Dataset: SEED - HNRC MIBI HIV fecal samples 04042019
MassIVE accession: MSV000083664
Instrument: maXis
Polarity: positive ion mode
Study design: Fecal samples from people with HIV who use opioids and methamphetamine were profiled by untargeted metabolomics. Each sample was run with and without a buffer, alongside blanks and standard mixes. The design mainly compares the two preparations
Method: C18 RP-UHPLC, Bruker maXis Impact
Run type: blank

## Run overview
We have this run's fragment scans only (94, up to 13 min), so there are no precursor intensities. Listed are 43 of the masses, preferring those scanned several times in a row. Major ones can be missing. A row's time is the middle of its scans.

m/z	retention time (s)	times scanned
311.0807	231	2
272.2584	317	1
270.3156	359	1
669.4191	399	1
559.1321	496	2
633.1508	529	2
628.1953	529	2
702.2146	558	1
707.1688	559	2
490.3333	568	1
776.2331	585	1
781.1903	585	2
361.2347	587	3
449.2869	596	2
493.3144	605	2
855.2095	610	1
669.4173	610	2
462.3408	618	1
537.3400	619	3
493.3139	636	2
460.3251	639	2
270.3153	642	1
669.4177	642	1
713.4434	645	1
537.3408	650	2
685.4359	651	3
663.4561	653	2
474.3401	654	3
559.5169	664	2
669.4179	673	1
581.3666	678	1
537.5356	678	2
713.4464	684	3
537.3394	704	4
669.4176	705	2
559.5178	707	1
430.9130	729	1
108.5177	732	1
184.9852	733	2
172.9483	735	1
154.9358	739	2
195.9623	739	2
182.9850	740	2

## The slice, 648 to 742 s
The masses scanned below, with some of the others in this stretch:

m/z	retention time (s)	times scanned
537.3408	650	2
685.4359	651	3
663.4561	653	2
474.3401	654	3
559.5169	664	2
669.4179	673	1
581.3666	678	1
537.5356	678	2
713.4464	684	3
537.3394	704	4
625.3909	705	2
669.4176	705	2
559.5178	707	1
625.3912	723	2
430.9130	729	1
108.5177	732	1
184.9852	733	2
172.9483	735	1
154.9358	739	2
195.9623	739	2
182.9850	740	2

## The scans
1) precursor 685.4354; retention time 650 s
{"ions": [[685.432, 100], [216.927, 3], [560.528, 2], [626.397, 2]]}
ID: Ion formula C42H63NaO4P+; adduct and structure open. Another ion of the same compound would help confirm this.

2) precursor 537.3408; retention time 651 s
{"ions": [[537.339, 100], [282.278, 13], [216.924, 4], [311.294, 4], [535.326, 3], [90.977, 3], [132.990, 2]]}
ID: Best ion formula, uncertain: C28H50NaO8+. Another ion of the same compound would help confirm this.

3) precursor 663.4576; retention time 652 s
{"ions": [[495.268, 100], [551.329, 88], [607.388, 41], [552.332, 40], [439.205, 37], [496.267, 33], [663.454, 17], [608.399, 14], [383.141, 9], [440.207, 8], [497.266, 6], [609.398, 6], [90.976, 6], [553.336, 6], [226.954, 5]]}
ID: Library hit: Tris(2,4-di-tert-butylphenyl)phosphate; C42H63O4P; [M+H]+; CC(C)(C)c1cc(C(C)(C)C)ccc1OP(=O)(Oc1ccc(C(C)(C)C)cc1C(C)(C)C)Oc1ccc(C(C)(C)C)cc1C(C)(C)C.
Peak assignments: m/z 383.141 C22H24O4P+; m/z 439.205 C26H32O4P+; m/z 495.268 C30H40O4P+; m/z 551.329 C34H48O4P+; m/z 607.388 C38H56O4P+ loss of C4H8; m/z 663.454 C42H64O4P+ precursor

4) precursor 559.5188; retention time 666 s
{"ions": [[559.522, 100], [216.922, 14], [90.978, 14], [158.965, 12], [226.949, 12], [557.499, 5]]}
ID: Likely inorganic or metal-containing ion.

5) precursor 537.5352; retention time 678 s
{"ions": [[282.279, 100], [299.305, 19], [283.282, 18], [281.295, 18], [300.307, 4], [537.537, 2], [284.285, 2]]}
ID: [M+H]+ of C34H68N2O2; a weak lead is N-[2-(hexadecanoylamino)ethyl]hexadecanamide, CCCCCCCCCCCCCCCC(=O)NCCNC(=O)CCCCCCCCCCCCCCC or something close to it. Likely class: Fatty Acyls.
Peak assignments: m/z 281.295 C18H37N2+; m/z 282.279 C18H36NO+; m/z 299.305 C18H39N2O+; m/z 537.537 C34H69N2O2+ precursor

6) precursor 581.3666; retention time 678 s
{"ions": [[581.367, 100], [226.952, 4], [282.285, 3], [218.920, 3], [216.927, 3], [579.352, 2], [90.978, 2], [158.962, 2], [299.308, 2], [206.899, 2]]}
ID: Best ion formula, uncertain: C30H54NaO9+. Another ion of the same compound would help confirm this.

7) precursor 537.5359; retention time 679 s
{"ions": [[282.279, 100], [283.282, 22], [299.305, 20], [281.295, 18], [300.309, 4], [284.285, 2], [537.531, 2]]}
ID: [M+H]+ of C34H68N2O2; a weak lead is N-[2-(hexadecanoylamino)ethyl]hexadecanamide, CCCCCCCCCCCCCCCC(=O)NCCNC(=O)CCCCCCCCCCCCCCC or something close to it.
Peak assignments: m/z 281.295 C18H37N2+; m/z 282.279 C18H36NO+; m/z 299.305 C18H39N2O+; m/z 537.531 C34H69N2O2+ precursor

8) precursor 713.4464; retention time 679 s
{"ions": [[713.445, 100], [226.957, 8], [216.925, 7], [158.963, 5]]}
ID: Best ion formula, uncertain: C36H66NaO12+. Another ion of the same compound would help confirm this.

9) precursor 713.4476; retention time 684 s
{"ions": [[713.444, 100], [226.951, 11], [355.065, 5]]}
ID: Best ion formula, uncertain: C36H66NaO12+. Another ion of the same compound would help confirm this.

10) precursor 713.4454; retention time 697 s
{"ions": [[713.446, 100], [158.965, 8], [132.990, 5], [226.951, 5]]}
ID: Best ion formula, uncertain: C36H66NaO12+. Another ion of the same compound would help confirm this.

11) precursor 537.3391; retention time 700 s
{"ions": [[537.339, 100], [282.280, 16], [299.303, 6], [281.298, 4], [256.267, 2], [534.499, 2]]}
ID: Best ion formula, uncertain: C28H50NaO8+. Another ion of the same compound would help confirm this.

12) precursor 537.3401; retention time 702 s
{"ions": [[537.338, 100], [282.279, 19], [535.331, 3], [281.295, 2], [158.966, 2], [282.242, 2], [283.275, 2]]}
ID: Best ion formula, uncertain: C28H50NaO8+. Another ion of the same compound would help confirm this.

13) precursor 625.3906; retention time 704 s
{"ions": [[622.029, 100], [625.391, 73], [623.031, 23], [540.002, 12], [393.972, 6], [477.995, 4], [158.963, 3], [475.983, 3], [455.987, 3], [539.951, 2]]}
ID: Best ion formula, uncertain: C32H58NaO10+. Another ion of the same compound would help confirm this. Much of the strong signal is not assigned to this ion.

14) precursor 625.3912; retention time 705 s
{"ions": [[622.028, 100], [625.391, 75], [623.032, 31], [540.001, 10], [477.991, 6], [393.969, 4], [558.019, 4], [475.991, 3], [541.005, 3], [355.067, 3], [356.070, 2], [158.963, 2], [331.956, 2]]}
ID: Best ion formula, uncertain: C32H58NaO10+. Another ion of the same compound would help confirm this. Much of the strong signal is not assigned to this ion.

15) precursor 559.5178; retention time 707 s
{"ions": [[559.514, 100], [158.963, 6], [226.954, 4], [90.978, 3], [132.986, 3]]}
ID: Likely inorganic or metal-containing ion. This scan alone may not settle the call.

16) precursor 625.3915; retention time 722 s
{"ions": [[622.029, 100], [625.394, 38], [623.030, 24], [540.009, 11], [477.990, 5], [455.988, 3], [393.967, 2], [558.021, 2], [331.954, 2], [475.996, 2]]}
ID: Ion formula C32H58NaO10+; adduct and structure open. Another ion of the same compound would help confirm this. Much of the strong signal is not assigned to this ion.

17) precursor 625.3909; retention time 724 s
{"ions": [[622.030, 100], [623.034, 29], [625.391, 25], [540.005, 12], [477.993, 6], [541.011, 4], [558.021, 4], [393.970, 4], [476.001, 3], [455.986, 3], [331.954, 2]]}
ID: Ion formula C32H58NaO10+; adduct and structure open. Another ion of the same compound would help confirm this. Much of the strong signal is not assigned to this ion.

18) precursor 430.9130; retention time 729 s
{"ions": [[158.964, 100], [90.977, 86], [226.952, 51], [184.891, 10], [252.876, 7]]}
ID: Likely salt cluster ion.

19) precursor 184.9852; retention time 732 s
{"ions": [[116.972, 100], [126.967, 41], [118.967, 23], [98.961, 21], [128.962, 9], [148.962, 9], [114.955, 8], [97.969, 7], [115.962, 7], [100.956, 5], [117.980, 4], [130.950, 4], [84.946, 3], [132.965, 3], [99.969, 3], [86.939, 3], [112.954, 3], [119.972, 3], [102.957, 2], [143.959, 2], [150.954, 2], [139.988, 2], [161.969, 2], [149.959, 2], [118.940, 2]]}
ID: Likely inorganic or metal-containing ion.

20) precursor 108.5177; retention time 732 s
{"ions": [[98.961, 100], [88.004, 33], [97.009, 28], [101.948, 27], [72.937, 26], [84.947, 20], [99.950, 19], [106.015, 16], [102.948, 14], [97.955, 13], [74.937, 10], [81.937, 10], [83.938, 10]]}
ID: Likely inorganic or metal-containing ion.

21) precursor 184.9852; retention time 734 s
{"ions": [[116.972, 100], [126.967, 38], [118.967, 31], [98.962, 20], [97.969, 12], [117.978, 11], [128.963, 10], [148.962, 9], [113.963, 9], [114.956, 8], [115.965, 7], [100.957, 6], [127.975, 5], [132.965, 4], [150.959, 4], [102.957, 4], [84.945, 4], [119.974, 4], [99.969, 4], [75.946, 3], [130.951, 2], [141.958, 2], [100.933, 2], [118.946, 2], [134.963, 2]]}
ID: Likely inorganic or metal-containing ion.

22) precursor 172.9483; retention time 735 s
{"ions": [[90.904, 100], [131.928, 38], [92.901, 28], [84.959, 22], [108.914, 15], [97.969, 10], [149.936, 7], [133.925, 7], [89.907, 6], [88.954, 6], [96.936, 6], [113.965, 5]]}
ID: Likely inorganic or metal-containing ion.

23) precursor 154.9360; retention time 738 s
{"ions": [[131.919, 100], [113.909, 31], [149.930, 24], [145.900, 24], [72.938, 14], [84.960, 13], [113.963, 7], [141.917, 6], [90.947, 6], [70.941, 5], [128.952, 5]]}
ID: Likely inorganic or metal-containing ion.

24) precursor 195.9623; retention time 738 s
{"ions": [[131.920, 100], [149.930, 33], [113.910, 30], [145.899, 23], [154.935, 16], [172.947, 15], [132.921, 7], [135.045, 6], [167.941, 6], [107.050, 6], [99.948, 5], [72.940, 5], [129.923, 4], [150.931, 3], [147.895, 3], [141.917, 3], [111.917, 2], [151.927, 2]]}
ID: Likely inorganic or metal-containing ion.

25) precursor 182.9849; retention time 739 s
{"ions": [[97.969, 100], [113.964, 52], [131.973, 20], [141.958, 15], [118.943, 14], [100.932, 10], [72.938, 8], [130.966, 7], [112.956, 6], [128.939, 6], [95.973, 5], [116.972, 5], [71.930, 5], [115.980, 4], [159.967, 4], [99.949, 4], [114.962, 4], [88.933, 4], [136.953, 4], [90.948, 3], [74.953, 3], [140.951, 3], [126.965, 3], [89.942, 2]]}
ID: Likely inorganic or metal-containing ion.

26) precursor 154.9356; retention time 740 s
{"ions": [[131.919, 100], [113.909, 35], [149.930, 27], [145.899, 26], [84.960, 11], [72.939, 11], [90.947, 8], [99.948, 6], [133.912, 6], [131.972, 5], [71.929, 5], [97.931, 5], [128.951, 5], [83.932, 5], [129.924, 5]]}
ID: Likely inorganic or metal-containing ion.

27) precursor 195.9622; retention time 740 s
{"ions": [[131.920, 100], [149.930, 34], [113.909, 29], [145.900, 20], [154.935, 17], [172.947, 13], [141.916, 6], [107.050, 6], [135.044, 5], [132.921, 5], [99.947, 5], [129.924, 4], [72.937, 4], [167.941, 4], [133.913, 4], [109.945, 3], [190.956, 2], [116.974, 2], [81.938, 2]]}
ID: Likely inorganic or metal-containing ion.

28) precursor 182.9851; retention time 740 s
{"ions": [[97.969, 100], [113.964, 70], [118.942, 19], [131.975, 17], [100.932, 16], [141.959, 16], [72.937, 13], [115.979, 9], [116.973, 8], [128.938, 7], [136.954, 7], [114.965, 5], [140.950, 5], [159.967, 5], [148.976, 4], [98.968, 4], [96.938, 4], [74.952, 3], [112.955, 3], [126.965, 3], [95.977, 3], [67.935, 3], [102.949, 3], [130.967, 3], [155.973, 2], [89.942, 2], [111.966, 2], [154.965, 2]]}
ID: Likely inorganic or metal-containing ion.

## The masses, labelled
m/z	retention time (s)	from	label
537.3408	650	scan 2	tentatively C28H50NaO8+
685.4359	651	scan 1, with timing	probably [M+Na]+ of the molecule that gives 663.4561 (putatively Tris(2,4-di-tert-butylphenyl)phosphate), usually a lab contaminant
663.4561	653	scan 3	putatively Tris(2,4-di-tert-butylphenyl)phosphate, C42H63O4P [M+H]+, usually a lab contaminant
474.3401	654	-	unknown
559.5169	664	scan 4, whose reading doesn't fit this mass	unknown
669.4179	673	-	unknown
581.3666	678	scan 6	tentatively C30H54NaO9+
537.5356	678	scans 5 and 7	tentatively N-[2-(hexadecanoylamino)ethyl]hexadecanamide or an isomer, C34H68N2O2 [M+H]+, usually a lab contaminant
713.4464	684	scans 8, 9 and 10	tentatively C36H66NaO12+
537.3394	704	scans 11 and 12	tentatively C28H50NaO8+
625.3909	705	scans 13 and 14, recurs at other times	tentatively C32H58NaO10+ (the spectrum may be mixed) (perhaps background, or a peak's tail)
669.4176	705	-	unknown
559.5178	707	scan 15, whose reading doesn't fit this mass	unknown
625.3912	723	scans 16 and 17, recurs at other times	probably C32H58NaO10+ (the spectrum may be mixed) (perhaps background, or a peak's tail)
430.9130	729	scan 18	probably a salt cluster ion
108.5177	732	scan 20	probably an inorganic or metal-containing ion
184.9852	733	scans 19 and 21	probably an inorganic or metal-containing ion
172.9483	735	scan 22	probably an inorganic or metal-containing ion
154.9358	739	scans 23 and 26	probably an inorganic or metal-containing ion
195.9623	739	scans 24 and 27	probably an inorganic or metal-containing ion
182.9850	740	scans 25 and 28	probably an inorganic or metal-containing ion

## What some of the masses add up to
- At 653 s, 2 masses probably come from one molecule, putatively Tris(2,4-di-tert-butylphenyl)phosphate (C42H63O4P), usually a lab contaminant: 663.4561 [M+H]+ and 685.4359 [M+Na]+.